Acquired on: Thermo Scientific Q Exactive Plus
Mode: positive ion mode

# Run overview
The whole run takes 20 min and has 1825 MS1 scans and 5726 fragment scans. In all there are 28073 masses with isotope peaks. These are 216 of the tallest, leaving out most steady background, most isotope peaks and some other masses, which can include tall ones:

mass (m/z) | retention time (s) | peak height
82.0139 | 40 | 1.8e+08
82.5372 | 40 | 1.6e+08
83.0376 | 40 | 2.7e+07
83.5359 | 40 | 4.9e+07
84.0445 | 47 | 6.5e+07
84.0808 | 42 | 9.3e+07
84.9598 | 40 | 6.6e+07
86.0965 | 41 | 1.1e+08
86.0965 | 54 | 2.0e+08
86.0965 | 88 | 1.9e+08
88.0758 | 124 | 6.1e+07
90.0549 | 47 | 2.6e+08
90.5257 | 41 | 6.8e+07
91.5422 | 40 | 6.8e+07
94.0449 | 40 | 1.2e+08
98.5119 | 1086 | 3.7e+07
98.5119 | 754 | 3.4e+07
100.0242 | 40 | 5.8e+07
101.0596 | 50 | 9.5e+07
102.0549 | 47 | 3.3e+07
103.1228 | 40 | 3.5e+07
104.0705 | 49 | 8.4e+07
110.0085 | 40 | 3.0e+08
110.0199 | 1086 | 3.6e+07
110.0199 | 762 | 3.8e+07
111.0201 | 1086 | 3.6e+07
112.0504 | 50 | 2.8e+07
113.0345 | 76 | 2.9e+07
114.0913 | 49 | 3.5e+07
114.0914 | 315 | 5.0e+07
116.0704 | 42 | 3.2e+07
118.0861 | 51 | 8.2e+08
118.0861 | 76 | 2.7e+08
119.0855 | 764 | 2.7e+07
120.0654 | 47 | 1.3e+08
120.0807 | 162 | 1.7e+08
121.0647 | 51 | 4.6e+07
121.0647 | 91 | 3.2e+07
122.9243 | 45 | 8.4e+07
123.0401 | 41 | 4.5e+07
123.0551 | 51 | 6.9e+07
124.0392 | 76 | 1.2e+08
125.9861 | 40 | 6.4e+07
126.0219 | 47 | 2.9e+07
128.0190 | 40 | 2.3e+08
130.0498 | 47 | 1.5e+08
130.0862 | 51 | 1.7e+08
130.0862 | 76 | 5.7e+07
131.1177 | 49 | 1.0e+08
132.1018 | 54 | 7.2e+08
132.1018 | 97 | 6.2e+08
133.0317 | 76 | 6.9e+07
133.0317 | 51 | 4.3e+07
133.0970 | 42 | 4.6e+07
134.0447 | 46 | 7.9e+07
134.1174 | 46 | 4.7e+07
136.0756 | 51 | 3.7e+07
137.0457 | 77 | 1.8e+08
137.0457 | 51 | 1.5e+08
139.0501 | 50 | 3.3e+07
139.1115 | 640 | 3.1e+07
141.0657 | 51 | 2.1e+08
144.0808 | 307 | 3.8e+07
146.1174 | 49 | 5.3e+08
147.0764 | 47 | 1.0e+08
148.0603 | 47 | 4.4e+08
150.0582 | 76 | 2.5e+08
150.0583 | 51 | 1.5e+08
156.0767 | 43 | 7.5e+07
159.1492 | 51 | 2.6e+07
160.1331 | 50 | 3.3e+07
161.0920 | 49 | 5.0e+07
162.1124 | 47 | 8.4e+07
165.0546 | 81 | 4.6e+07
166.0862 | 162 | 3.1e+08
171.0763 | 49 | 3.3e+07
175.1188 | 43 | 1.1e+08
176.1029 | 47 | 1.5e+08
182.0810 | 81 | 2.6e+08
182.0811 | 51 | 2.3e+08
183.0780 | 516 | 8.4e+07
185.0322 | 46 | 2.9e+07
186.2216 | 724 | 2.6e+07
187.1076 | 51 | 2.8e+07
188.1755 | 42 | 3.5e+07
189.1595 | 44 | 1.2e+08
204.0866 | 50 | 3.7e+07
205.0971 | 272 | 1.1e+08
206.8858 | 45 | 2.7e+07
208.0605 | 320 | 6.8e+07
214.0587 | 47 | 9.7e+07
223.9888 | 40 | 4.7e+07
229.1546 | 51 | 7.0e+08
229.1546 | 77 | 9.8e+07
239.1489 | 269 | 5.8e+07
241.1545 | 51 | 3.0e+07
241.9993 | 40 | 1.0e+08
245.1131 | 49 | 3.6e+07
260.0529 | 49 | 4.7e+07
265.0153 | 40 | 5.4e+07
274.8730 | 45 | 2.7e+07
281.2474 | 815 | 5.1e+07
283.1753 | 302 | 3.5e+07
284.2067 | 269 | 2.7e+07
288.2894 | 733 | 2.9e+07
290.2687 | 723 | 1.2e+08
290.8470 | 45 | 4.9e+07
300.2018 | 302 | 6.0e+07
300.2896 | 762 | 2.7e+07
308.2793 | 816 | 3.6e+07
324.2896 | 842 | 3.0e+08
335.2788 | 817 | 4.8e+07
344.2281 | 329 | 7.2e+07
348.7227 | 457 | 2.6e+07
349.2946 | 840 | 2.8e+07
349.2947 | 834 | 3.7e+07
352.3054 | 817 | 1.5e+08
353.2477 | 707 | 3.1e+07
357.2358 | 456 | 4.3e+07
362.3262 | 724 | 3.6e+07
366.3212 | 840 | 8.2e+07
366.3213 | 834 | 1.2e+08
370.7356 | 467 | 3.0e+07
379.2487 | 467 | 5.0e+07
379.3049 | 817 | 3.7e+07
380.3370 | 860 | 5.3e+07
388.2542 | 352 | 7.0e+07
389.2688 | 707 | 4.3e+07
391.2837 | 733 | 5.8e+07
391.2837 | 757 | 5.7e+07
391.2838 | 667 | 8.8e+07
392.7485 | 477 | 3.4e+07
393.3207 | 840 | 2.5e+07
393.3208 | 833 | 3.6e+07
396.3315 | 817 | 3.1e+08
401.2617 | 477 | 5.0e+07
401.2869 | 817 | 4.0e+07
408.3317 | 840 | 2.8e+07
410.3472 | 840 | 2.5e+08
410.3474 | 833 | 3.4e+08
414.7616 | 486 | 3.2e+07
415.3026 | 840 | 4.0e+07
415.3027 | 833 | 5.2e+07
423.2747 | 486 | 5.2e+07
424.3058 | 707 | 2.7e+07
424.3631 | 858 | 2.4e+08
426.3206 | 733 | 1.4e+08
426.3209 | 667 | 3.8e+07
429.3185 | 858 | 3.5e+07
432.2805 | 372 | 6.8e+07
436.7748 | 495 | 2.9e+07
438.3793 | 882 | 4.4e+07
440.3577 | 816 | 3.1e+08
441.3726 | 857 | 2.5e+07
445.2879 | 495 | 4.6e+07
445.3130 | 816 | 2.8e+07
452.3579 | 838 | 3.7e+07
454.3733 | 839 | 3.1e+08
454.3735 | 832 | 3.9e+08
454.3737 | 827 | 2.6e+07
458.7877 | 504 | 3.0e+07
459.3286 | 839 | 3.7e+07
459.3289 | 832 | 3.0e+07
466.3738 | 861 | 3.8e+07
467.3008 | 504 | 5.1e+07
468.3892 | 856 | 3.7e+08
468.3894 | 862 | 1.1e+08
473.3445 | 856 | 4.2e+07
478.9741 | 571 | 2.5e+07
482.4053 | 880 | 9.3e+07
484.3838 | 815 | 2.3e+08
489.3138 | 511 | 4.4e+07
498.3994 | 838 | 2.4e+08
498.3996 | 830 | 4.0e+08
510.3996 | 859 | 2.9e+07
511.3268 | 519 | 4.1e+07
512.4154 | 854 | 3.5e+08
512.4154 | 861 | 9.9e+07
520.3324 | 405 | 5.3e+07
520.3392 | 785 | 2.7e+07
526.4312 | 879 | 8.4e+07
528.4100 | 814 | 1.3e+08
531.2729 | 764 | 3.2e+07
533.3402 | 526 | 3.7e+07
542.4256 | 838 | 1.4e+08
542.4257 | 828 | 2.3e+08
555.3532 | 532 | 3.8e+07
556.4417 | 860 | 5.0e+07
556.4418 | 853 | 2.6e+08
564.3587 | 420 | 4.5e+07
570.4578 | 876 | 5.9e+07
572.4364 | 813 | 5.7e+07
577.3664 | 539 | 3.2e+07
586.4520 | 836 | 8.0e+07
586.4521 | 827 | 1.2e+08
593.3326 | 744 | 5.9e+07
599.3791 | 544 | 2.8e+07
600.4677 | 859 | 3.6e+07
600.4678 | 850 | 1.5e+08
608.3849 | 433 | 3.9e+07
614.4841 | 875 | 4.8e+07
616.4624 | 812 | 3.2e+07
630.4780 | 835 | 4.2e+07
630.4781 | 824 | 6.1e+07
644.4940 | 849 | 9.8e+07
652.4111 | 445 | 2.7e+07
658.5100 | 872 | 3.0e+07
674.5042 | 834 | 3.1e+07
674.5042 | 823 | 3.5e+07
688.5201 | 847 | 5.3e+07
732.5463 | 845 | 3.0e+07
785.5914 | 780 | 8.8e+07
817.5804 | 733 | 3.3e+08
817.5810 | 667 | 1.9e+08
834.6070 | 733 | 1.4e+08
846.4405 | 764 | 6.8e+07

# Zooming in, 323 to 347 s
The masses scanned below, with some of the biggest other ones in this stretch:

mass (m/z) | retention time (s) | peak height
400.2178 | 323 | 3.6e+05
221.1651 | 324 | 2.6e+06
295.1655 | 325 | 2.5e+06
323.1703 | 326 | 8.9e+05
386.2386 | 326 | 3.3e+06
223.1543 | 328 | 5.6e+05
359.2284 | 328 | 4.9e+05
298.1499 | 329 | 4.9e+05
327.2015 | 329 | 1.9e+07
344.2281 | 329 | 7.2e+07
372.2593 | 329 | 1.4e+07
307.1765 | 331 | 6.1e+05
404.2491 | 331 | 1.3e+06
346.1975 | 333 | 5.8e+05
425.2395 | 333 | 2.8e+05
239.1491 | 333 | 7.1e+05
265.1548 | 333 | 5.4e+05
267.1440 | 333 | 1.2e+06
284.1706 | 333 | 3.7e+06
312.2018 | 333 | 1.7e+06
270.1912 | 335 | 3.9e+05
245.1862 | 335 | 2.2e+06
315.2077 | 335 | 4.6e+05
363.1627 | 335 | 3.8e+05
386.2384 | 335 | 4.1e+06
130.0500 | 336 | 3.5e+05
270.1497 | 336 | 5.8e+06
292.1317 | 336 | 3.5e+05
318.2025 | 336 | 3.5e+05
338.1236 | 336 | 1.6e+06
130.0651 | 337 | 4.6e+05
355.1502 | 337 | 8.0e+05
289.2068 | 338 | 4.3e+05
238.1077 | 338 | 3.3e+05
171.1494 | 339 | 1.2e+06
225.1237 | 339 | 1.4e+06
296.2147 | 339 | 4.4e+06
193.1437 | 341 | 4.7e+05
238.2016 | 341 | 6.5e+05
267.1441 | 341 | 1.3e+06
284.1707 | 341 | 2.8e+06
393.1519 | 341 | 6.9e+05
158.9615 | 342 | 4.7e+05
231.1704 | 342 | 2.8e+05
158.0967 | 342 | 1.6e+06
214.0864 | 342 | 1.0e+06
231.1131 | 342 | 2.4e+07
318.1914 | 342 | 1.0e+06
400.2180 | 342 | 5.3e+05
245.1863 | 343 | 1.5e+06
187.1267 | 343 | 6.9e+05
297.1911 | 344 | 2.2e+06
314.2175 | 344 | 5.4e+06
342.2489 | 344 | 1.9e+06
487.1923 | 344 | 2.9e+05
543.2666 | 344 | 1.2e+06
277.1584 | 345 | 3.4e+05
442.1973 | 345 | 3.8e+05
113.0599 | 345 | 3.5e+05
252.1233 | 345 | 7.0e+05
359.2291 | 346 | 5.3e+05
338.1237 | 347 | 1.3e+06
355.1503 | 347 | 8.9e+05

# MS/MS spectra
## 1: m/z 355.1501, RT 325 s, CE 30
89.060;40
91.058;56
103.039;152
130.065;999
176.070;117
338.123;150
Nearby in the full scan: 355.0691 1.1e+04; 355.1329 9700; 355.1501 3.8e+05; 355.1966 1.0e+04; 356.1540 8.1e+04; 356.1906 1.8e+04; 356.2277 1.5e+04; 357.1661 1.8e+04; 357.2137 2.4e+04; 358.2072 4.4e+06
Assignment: Composition C16H23N2O7+; not identified further. Class: Indoles and derivatives.
Peaks: m/z 89.060 C4H9O2+ | m/z 103.039 C4H7O3+ | m/z 130.065 C9H8N+ | m/z 176.070 C10H10NO2+ | m/z 338.123 C16H20NO7+

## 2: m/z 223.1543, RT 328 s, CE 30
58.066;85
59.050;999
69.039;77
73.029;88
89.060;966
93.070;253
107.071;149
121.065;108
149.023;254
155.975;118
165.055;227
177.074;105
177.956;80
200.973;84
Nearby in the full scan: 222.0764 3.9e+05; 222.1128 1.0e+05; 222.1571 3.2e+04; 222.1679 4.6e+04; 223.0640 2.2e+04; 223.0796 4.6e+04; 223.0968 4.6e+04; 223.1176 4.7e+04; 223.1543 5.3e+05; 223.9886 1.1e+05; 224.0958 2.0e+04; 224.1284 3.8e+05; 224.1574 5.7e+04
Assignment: C10H23O5+; most likely C10H22O5 as [M+H]+. No structure assigned.
Peaks: m/z 59.050 C3H7O+ | m/z 73.029 C3H5O2+ | m/z 89.060 C4H9O2+ | m/z 93.070 C7H9+ | m/z 107.071 C4H11O3+ | m/z 121.065 C8H9O+
Candidates for C10H22O5 [M+H]+, with the chance of each: CC(O)COC(C)COCCOCCO (in silico), p=0.13 | 2-[2-[2-(2-hydroxyethoxy)ethoxy]propoxy]propan-1-ol, CC(CO)OCC(C)OCCOCCO, p=0.04 | Tetraglyme, COCCOCCOCCOCCOC, p=0.04 | something else, p=0.79

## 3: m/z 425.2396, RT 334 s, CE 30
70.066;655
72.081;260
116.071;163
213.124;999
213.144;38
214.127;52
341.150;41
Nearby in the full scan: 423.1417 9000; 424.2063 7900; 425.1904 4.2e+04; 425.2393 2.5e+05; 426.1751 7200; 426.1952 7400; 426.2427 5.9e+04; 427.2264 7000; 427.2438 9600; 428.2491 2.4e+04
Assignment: Composition C20H33N4O6+; not identified further.
Peaks: m/z 70.066 C4H8N+ | m/z 72.081 C4H10N+ | m/z 116.071 C5H10NO2+ | m/z 213.124 C10H17N2O3+

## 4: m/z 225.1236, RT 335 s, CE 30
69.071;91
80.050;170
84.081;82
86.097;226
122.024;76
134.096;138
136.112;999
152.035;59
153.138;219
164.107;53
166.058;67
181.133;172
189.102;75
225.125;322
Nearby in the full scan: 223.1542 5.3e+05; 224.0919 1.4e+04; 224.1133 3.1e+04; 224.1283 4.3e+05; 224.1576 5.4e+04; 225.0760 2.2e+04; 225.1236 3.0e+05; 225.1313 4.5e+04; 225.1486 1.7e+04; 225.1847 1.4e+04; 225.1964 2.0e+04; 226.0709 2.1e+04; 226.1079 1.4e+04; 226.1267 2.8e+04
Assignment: C11H17N2O3+; most likely C11H16N2O3 as [M+H]+. No structure assigned.
Peaks: m/z 69.071 C5H9+ | m/z 80.050 C5H6N+ | m/z 84.081 C5H10N+ | m/z 86.097 C5H12N+ | m/z 122.024 C6H4NO2+ | m/z 134.096 C9H12N+ | m/z 136.112 C9H14N+ | m/z 152.035 C7H6NO3+ | m/z 153.138 C9H17N2+ | m/z 164.107 C10H14NO+ | m/z 181.133 C10H17N2O+ | m/z 189.102 C11H13N2O+ | m/z 225.125 C11H17N2O3+ precursor
Candidates for C11H16N2O3 [M+H]+, with the chance of each: NCCCCCn1c(C=O)ccc1C(=O)O (in silico), p=0.12 | something else, p=0.88

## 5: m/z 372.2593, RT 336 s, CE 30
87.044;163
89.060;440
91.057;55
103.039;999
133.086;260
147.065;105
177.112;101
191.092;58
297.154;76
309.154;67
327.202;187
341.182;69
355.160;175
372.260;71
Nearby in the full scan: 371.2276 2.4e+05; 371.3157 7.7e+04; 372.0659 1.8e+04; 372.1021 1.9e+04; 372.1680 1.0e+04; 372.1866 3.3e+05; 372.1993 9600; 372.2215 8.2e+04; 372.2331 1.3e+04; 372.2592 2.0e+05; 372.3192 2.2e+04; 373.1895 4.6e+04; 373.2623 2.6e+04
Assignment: C16H38NO8+; most likely C16H34O8 as [M+NH4]+. No structure assigned. The spectrum may be mixed.
Peaks: m/z 87.044 C4H7O2+ | m/z 89.060 C4H9O2+ | m/z 103.039 C4H7O3+ | m/z 147.065 C6H11O4+ | m/z 177.112 C8H17O4+ | m/z 191.092 C8H15O5+ | m/z 327.202 C14H31O8+ | m/z 372.260 C16H38NO8+ precursor
Candidates for C16H34O8 [M+NH4]+, with the chance of each: CCOCCOCCOCCOCCOCCOCCOCCO, p=0.13 | something else, p=0.87

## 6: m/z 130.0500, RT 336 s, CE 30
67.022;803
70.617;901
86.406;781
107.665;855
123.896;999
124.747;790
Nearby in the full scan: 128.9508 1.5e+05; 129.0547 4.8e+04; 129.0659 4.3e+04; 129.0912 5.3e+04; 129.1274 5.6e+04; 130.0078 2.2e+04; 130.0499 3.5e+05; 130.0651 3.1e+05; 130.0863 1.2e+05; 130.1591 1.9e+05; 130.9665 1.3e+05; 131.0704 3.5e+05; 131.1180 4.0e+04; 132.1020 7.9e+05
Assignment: Best ion formula, uncertain: C5H8NO3+. This scan alone may not settle the call. Much of the strong signal is not assigned to this ion. The spectrum may be mixed.

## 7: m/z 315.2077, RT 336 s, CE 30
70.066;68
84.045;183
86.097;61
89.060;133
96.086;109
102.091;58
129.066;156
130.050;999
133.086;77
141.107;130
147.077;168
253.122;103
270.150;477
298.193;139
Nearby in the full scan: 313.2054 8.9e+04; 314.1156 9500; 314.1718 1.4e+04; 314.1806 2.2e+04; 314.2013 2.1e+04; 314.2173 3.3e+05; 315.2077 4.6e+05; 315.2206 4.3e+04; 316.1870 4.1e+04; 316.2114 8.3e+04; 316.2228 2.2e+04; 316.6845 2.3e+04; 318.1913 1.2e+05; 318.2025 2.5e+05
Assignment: Neutral losses: C2H7N to 270.150. Small ions: 129.066 C5H9N2O2+, 102.091 C5H12NO+, 89.060 C4H9O2+, 86.097 C5H12N+, 84.045 C4H6NO+, 70.066 C4H8N+. Commonly read as 84.045 (glutamate or glutamine fragment), though other structures fit. No formula scored well. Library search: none.

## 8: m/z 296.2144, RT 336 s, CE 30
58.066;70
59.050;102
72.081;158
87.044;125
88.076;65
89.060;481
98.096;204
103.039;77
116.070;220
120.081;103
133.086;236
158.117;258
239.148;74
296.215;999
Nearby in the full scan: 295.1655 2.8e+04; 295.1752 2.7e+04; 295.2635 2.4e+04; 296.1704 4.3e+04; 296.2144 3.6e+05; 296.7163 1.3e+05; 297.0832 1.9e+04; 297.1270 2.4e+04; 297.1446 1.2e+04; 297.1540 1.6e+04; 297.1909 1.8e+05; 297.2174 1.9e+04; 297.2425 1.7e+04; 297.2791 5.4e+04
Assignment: Small ions: 120.081 C8H10N+, 98.096 C6H12N+, 89.060 C4H9O2+, 88.076 C4H10NO+, 87.044 C4H7O2+, 72.081 C4H10N+, 59.050 C3H7O+, 58.066 C3H8N+. Commonly read as 120.081 (phenylalanine immonium), 89.060 (polyethylene glycol unit), though other structures fit. No formula scored well. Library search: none.

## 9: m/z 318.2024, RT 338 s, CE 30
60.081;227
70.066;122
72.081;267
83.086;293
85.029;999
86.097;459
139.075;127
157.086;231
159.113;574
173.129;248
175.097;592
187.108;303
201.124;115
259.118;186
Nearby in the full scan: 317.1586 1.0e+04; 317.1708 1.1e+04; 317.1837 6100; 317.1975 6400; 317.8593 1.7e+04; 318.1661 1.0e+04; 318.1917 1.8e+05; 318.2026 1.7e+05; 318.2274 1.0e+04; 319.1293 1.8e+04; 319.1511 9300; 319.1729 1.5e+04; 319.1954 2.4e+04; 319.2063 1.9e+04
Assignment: C14H28N3O5+; most likely C14H27N3O5 as [M+H]+. No structure assigned. Class: Carboxylic acids and derivatives. This scan alone may not settle the call. The spectrum may be mixed.
Peaks: m/z 60.081 C3H10N+ | m/z 70.066 C4H8N+ | m/z 72.081 C4H10N+ | m/z 83.086 C6H11+ | m/z 85.029 C4H5O2+ | m/z 86.097 C5H12N+ | m/z 139.075 C8H11O2+ | m/z 157.086 C8H13O3+ | m/z 159.113 C7H15N2O2+ | m/z 173.129 C8H17N2O2+ | m/z 175.097 C8H15O4+ | m/z 187.108 C8H15N2O3+ | m/z 201.124 C9H17N2O3+
Candidates for C14H27N3O5 [M+H]+, with the chance of each: Ser-Val-Ile, CCC(C)C(NC(=O)C(NC(=O)C(N)CO)C(C)C)C(=O)O, p=0.18 | Ser-Val-Leu, CC(C)CC(NC(=O)C(NC(=O)C(N)CO)C(C)C)C(=O)O, p=0.13 | Ser-Leu-Val, CC(C)CC(NC(=O)C(N)CO)C(=O)NC(C(=O)O)C(C)C, p=0.06 | something else, p=0.63

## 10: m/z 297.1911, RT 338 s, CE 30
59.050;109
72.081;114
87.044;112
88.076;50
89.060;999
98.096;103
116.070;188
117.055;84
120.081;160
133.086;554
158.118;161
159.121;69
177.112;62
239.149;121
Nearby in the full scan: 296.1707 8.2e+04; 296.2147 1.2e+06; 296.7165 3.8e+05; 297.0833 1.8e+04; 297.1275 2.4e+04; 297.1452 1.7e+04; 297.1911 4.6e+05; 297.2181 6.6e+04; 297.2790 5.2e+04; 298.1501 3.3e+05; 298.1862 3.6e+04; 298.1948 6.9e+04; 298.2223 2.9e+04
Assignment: Small ions: 158.118 C8H16NO2+, 120.081 C8H10N+, 116.070 C5H10NO2+, 98.096 C6H12N+, 89.060 C4H9O2+, 87.044 C4H7O2+, 72.081 C4H10N+, 59.050 C3H7O+. Commonly read as 120.081 (phenylalanine immonium), 89.060 (polyethylene glycol unit), though other structures fit. No formula scored well. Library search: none. The spectrum may be mixed.

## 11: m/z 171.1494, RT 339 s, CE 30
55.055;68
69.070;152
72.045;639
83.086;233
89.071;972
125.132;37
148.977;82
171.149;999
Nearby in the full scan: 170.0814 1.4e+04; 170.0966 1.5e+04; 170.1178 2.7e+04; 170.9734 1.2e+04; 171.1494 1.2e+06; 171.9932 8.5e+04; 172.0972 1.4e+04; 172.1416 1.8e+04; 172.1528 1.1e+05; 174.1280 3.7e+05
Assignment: C9H19N2O+; most likely C9H18N2O as [M+H]+. No structure assigned.
Peaks: m/z 55.055 C4H7+ | m/z 69.070 C5H9+ | m/z 72.045 C3H6NO+ | m/z 83.086 C6H11+ | m/z 89.071 C3H9N2O+ | m/z 171.149 C9H19N2O+ precursor
Candidates for C9H18N2O [M+H]+, with the chance of each: 3-Cyclohexyl-1,1-dimethylurea, CN(C)C(=O)NC1CCCCC1, p=0.28 | something else, p=0.72

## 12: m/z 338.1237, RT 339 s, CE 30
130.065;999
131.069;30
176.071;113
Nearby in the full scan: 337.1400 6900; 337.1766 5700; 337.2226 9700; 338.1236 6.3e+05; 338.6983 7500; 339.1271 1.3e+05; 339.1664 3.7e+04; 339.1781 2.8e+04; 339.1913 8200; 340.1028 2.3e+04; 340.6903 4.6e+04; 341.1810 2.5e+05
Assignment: This mass peaks at the same time as that of scan 1, which has this ion among its fragments, so it may be a piece formed before the scan. From this scan alone: Tentatively 1-DL-(Indole-3-acetyl)-myo-inositol, O=C(Cc1c[nH]c2ccccc12)OC1C(O)C(O)C(O)C(O)C1O or a related isomer (C16H19NO7, [M+H]+). Class: Indoles and derivatives.
Peaks: m/z 130.065 C9H8N+ | m/z 176.071 C10H10NO2+
Candidates for C16H19NO7 [M+H]+, with the chance of each: 1-DL-(Indole-3-acetyl)-myo-inositol, O=C(Cc1c[nH]c2ccccc12)OC1C(O)C(O)C(O)C(O)C1O, p=0.16 | Iaa-glucose, O=C(Cc1c[nH]c2ccccc12)OC1OC(CO)C(O)C(O)C1O, p=0.15 | something else, p=0.69

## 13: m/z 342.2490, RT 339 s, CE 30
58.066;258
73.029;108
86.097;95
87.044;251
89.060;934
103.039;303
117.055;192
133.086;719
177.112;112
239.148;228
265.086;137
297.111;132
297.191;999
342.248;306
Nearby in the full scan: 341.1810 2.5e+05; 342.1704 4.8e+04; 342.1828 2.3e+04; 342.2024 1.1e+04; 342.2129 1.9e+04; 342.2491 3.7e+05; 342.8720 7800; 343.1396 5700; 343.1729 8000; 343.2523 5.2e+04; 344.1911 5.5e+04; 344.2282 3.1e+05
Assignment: Neutral losses: C2H7N to 297.191. Small ions: 117.055 C5H9O3+, 103.039 C4H7O3+, 89.060 C4H9O2+, 87.044 C4H7O2+, 86.097 C5H12N+, 73.029 C3H5O2+. Commonly read as 89.060 (polyethylene glycol unit), though other structures fit. No formula scored well. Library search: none.

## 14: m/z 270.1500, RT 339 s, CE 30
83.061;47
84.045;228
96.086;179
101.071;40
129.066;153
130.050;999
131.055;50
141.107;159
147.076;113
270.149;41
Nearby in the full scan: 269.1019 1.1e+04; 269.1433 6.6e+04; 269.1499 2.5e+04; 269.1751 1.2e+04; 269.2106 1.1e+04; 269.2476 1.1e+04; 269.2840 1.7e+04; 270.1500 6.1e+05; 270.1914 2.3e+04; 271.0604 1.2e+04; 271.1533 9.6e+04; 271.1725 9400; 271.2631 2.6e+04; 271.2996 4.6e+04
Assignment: Neutral losses: C5H7NO3 to 141.107. Small ions: 84.045 C4H6NO+. Commonly read as 84.045 (glutamate or glutamine fragment), though other structures fit. No formula scored well. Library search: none.

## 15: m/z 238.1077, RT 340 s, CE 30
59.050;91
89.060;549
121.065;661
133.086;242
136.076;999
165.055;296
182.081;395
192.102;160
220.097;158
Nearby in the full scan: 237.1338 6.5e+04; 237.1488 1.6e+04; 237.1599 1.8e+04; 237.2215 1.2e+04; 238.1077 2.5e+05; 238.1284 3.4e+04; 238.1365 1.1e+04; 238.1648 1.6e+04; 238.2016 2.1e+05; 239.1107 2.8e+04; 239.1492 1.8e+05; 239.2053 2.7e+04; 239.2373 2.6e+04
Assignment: Level 3: C12H15NO4 | [M+H]+ | CCC(=O)NC(Cc1ccc(O)cc1)C(=O)O or isomer.
Peaks: m/z 89.060 C4H9O2+ | m/z 121.065 C8H9O+ | m/z 136.076 C8H10NO+ | m/z 165.055 C9H9O3+ | m/z 182.081 C9H12NO3+ | m/z 192.102 C11H14NO2+ | m/z 220.097 C12H14NO3+

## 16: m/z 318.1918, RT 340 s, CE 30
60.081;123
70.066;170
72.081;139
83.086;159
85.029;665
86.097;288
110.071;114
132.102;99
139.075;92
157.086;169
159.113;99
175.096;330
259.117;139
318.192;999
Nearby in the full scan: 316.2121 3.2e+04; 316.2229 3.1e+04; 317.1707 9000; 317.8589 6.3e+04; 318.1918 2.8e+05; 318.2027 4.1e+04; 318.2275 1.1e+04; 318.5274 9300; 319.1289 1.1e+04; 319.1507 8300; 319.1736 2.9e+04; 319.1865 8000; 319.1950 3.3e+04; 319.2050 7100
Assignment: CAR 8:1;O2, C15H27NO6, [M+H]+; acylcarnitine by its class-specific fragments.
Peaks: m/z 60.081 C3H10N+ | m/z 70.066 C4H8N+ | m/z 72.081 C4H10N+ | m/z 83.086 C6H11+ | m/z 85.029 C4H5O2+ | m/z 86.097 C5H12N+ | m/z 132.102 C6H14NO2+ | m/z 139.075 C8H11O2+ | m/z 157.086 C8H13O3+ | m/z 175.096 C8H15O4+ | m/z 259.117 C12H19O6+ | m/z 318.192 C15H28NO6+ precursor

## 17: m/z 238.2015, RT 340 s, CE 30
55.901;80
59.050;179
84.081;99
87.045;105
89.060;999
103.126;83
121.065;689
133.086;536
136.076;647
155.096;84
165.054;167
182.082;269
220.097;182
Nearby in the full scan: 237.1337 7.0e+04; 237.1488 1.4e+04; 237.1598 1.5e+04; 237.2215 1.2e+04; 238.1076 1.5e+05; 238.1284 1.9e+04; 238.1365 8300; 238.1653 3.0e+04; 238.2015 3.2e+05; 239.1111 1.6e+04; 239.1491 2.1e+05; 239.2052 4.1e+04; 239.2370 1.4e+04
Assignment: Best ion formula, uncertain: C11H28NO4+. The call may need more than this one scan.

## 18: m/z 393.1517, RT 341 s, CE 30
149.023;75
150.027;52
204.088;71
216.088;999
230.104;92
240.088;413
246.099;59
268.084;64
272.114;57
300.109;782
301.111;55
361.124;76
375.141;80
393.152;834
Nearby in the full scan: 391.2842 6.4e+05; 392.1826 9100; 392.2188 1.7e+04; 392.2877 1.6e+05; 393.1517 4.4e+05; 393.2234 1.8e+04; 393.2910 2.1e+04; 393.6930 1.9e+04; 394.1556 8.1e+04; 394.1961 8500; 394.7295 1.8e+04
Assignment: Tentatively COC(=O)NC(C(=O)OC)C(O)Cc1c(C)nc2n(C)c3nc[nH]c3c(=O)n12 (C16H20N6O6, [M+H]+).
Peaks: m/z 149.023 C8H5O3+ | m/z 204.088 C9H10N5O+ | m/z 216.088 C10H10N5O+ | m/z 230.104 C11H12N5O+ | m/z 240.088 C12H10N5O+ | m/z 246.099 C11H12N5O2+ | m/z 268.084 C13H10N5O2+ | m/z 300.109 C14H14N5O3+ | m/z 361.124 C15H17N6O5+ | m/z 375.141 C16H19N6O5+ | m/z 393.152 C16H21N6O6+ precursor
Candidates for C16H20N6O6 [M+H]+, with the chance of each: COC(=O)NC(C(=O)OC)C(O)Cc1c(C)nc2n(C)c3nc[nH]c3c(=O)n12, p=0.66 | COC(=O)NC(CC(O)c1c(C)nc2n(C)c3nc[nH]c3c(=O)n12)C(=O)OC (in silico), p=0.03 | something else, p=0.31

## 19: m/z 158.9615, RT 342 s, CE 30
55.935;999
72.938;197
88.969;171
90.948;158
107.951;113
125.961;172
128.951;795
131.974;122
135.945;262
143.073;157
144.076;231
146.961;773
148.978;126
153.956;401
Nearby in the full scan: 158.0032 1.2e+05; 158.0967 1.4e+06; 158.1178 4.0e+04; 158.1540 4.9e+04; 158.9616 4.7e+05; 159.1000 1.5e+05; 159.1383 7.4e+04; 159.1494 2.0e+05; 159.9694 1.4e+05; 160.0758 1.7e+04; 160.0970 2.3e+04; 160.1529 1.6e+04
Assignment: Likely salt cluster ion. The spectrum may be mixed.

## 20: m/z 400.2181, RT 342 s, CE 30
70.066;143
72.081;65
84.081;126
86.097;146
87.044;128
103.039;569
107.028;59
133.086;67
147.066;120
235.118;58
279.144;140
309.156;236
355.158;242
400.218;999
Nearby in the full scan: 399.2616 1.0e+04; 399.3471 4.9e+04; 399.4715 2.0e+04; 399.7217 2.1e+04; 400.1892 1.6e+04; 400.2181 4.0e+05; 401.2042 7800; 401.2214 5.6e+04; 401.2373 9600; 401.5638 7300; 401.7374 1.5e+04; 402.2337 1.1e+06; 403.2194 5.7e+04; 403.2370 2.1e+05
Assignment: Best ion formula, uncertain: C16H34NO10+. Class: Carboxylic acids and derivatives.
Peaks: m/z 87.044 C4H7O2+ | m/z 103.039 C4H7O3+ | m/z 147.066 C6H11O4+ | m/z 235.118 C10H19O6+ | m/z 279.144 C12H23O7+ | m/z 309.156 C13H25O8+ | m/z 400.218 C16H34NO10+ precursor

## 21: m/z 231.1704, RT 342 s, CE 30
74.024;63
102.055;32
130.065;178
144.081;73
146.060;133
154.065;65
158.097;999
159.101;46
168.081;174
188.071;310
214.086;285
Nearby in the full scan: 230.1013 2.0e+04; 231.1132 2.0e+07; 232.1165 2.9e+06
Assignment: C11H23N2O3+; most likely C11H22N2O3 as [M+H]+. No structure assigned. Much of the strong signal is not assigned to this ion. The spectrum may be mixed.

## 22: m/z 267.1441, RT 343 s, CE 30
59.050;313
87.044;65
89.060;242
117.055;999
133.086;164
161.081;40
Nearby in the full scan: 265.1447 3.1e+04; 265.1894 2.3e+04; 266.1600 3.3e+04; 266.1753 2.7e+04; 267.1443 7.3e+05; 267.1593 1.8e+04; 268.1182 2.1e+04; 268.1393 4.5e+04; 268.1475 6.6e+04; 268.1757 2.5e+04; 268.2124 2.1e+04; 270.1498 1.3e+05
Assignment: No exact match. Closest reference: 2,5,8,11,14-Pentaoxahexadecan-16-ol, COCCOCCOCCOCCOCCO ([M+H]+ 253.1646), shifted by +13.9793 (+O -H2). (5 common, 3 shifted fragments) Likely C11H22O7, observed as [M+H]+. Likely change: CH2 oxidized to a carbonyl. The link is tentative.
Peaks: m/z 59.050 C3H7O+ | m/z 87.044 C4H7O2+ | m/z 89.060 C4H9O2+ | m/z 117.055 C5H9O3+ | m/z 161.081 C7H13O4+

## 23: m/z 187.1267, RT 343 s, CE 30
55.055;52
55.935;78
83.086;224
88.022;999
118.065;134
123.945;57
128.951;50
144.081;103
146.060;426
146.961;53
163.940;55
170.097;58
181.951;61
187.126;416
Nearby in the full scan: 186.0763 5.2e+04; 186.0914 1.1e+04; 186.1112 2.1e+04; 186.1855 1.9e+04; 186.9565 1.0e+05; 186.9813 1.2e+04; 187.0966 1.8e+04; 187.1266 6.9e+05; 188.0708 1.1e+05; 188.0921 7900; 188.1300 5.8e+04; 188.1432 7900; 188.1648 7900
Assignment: Tentatively 3-cyclohexyl-1,1-dimethylthiourea, CN(C)C(=S)NC1CCCCC1 or a related isomer (C9H18N2S, [M+H]+).
Peaks: m/z 55.055 C4H7+ | m/z 83.086 C6H11+ | m/z 88.022 C3H6NS+ | m/z 187.126 C9H19N2S+ precursor
Candidates for C9H18N2S [M+H]+, with the chance of each: 3-cyclohexyl-1,1-dimethylthiourea, CN(C)C(=S)NC1CCCCC1, p=0.45 | something else, p=0.55

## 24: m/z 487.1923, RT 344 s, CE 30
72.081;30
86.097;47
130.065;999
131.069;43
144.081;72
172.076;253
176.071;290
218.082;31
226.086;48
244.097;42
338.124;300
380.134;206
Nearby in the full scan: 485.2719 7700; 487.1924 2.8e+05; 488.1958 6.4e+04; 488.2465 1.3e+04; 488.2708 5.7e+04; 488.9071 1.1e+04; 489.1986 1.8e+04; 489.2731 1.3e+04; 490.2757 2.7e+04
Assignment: C21H31N2O11+; most likely C21H27NO11 as [M+NH4]+. No structure assigned.
Peaks: m/z 86.097 C5H12N+ | m/z 130.065 C9H8N+ | m/z 144.081 C10H10N+ | m/z 172.076 C11H10NO+ | m/z 176.071 C10H10NO2+ | m/z 226.086 C14H12NO2+ | m/z 244.097 C14H14NO3+ | m/z 338.124 C16H20NO7+ | m/z 380.134 C18H22NO8+

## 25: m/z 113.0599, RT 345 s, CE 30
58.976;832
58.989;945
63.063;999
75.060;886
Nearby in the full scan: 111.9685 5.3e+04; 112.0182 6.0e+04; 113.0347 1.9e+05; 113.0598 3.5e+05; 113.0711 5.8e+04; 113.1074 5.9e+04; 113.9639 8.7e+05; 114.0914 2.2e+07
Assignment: Best ion formula, uncertain: C6H9O2+. Much of the strong signal is not assigned to this ion. The spectrum may be mixed.

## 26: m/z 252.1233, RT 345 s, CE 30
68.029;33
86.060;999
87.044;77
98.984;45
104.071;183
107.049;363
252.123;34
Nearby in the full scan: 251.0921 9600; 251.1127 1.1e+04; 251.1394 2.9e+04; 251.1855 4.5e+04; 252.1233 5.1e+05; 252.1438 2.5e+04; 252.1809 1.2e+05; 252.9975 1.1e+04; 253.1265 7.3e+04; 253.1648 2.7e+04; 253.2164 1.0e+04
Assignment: Composition C13H18NO4+; not identified further.
Peaks: m/z 86.060 C4H8NO+ | m/z 87.044 C4H7O2+ | m/z 104.071 C4H10NO2+ | m/z 107.049 C7H7O+ | m/z 252.123 C13H18NO4+ precursor

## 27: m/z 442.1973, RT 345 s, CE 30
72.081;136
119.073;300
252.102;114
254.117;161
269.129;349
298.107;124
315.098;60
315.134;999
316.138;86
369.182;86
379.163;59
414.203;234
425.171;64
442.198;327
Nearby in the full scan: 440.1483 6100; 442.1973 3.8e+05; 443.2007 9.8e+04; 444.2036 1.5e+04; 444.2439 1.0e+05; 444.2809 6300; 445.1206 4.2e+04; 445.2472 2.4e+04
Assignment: C23H28N3O6+; most likely C23H27N3O6 as [M+H]+. No structure assigned.
Peaks: m/z 72.081 C4H10N+ | m/z 119.073 C8H9N+• | m/z 252.102 C16H14NO2+ | m/z 254.117 C16H16NO2+ | m/z 269.129 C16H17N2O2+ | m/z 298.107 C17H16NO4+ | m/z 315.098 C16H15N2O5+ | m/z 315.134 C17H19N2O4+ | m/z 369.182 C21H25N2O4+ | m/z 414.203 C22H28N3O5+ | m/z 425.171 C23H25N2O6+ | m/z 442.198 C23H28N3O6+ precursor
Candidates for C23H27N3O6 [M+H]+, with the chance of each: CC(C)C1NC(=O)C(N)Cc2ccc(O)c(c2)Oc2ccc(cc2)CC(C(=O)O)NC1=O (in silico), p=0.17 | something else, p=0.83

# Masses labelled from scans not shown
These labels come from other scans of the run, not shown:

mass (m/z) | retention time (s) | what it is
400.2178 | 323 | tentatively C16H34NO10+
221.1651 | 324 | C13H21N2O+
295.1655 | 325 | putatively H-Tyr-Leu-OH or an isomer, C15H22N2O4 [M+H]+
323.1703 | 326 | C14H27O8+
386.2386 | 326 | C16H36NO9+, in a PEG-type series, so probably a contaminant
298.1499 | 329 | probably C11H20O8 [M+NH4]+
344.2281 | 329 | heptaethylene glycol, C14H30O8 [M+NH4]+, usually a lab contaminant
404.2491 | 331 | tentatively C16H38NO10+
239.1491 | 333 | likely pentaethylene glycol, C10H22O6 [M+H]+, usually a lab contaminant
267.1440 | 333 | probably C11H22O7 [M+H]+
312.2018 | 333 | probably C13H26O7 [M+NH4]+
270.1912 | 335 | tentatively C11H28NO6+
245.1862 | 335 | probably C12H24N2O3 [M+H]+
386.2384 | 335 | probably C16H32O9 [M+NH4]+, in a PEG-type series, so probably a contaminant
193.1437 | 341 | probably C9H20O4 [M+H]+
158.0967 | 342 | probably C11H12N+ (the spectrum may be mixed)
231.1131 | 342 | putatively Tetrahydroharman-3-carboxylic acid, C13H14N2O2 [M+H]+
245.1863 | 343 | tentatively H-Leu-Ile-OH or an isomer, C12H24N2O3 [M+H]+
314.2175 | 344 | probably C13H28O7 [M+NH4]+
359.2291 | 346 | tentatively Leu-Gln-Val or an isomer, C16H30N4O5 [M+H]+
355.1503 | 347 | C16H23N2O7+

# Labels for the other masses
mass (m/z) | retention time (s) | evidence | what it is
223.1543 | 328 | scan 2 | probably C10H22O5 [M+H]+
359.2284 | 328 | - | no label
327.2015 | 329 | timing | probably [M+H]+ of the molecule that gives 344.2281 (heptaethylene glycol), usually a lab contaminant
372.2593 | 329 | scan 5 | probably C16H34O8 [M+NH4]+ (the spectrum may be mixed), in a PEG-type series, so probably a contaminant
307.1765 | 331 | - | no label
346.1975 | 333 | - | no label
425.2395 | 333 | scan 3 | C20H33N4O6+
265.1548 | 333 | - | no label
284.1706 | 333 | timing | probably [M+NH4]+ of the molecule that gives 267.1440 (C11H22O7)
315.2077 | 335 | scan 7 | no label
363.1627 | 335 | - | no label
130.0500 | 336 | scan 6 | tentatively C5H8NO3+ (the spectrum may be mixed)
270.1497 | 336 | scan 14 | no label
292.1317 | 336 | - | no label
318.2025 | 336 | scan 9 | probably C14H27N3O5 [M+H]+ (the spectrum may be mixed)
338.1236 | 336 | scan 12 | tentatively 1-DL-(Indole-3-acetyl)-myo-inositol or an isomer, C16H19NO7 [M+H]+
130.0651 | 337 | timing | probably an in-source fragment of the molecule that gives 338.1236 (tentatively 1-DL-(Indole-3-acetyl)-myo-inositol or an isomer)
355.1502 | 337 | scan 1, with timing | probably [M+NH4]+ of the molecule that gives 338.1236 (tentatively 1-DL-(Indole-3-acetyl)-myo-inositol or an isomer)
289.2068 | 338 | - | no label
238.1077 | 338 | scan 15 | tentatively CCC(=O)NC(Cc1ccc(O)cc1)C(=O)O or an isomer, C12H15NO4 [M+H]+
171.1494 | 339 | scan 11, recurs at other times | probably C9H18N2O [M+H]+ (perhaps background, or a peak's tail)
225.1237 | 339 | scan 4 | probably C11H16N2O3 [M+H]+
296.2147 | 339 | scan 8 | no label
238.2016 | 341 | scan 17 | tentatively C11H28NO4+
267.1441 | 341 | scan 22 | probably C11H22O7 [M+H]+
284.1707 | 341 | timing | probably [M+NH4]+ of the molecule that gives 267.1441 (C11H22O7)
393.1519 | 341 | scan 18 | tentatively COC(=O)NC(C(=O)OC)C(O)Cc1c(C)nc2n(C)c3nc[nH]c3c(=O)n12, C16H20N6O6 [M+H]+
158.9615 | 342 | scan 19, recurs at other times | probably a salt cluster ion (perhaps background, or a peak's tail)
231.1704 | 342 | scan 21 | probably C11H22N2O3 [M+H]+ (the spectrum may be mixed)
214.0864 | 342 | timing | probably [M+H-NH3]+ of the molecule that gives 231.1131 (putatively Tetrahydroharman-3-carboxylic acid)
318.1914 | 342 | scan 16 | CAR 8:1;O2, C15H27NO6 [M+H]+
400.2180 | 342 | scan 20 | tentatively C16H34NO10+
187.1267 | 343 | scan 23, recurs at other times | tentatively 3-cyclohexyl-1,1-dimethylthiourea or an isomer, C9H18N2S [M+H]+ (perhaps background, or a peak's tail)
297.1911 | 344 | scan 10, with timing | probably [M+H]+ of the molecule that gives 314.2175 (C13H28O7)
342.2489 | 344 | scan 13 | no label
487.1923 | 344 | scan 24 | probably C21H27NO11 [M+NH4]+
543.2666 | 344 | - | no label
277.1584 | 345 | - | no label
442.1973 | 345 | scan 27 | probably C23H27N3O6 [M+H]+
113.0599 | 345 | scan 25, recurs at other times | tentatively C6H9O2+ (the spectrum may be mixed) (perhaps background, or a peak's tail)
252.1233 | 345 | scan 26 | C13H18NO4+
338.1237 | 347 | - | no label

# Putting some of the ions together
- At 329 s, 2 masses probably come from one molecule, heptaethylene glycol (C14H30O8), usually a lab contaminant: 344.2281 [M+NH4]+ and 327.2015 [M+H]+.
- At 333 s, 2 masses probably come from one molecule, C11H22O7: 267.1440 [M+H]+ and 284.1706 [M+NH4]+.
- At 336 s, 3 masses probably come from one molecule, tentatively 1-DL-(Indole-3-acetyl)-myo-inositol or an isomer (C16H19NO7): 338.1236 [M+H]+, 355.1502 [M+NH4]+ and 130.0651 fragment.
- At 341 s, 2 masses probably come from one molecule, C11H22O7: 267.1441 [M+H]+ and 284.1707 [M+NH4]+.
- At 342 s, 2 masses probably come from one molecule, putatively Tetrahydroharman-3-carboxylic acid (C13H14N2O2): 231.1131 [M+H]+ and 214.0864 [M+H-NH3]+.
- At 344 s, 2 masses probably come from one molecule, C13H28O7: 314.2175 [M+NH4]+ and 297.1911 [M+H]+.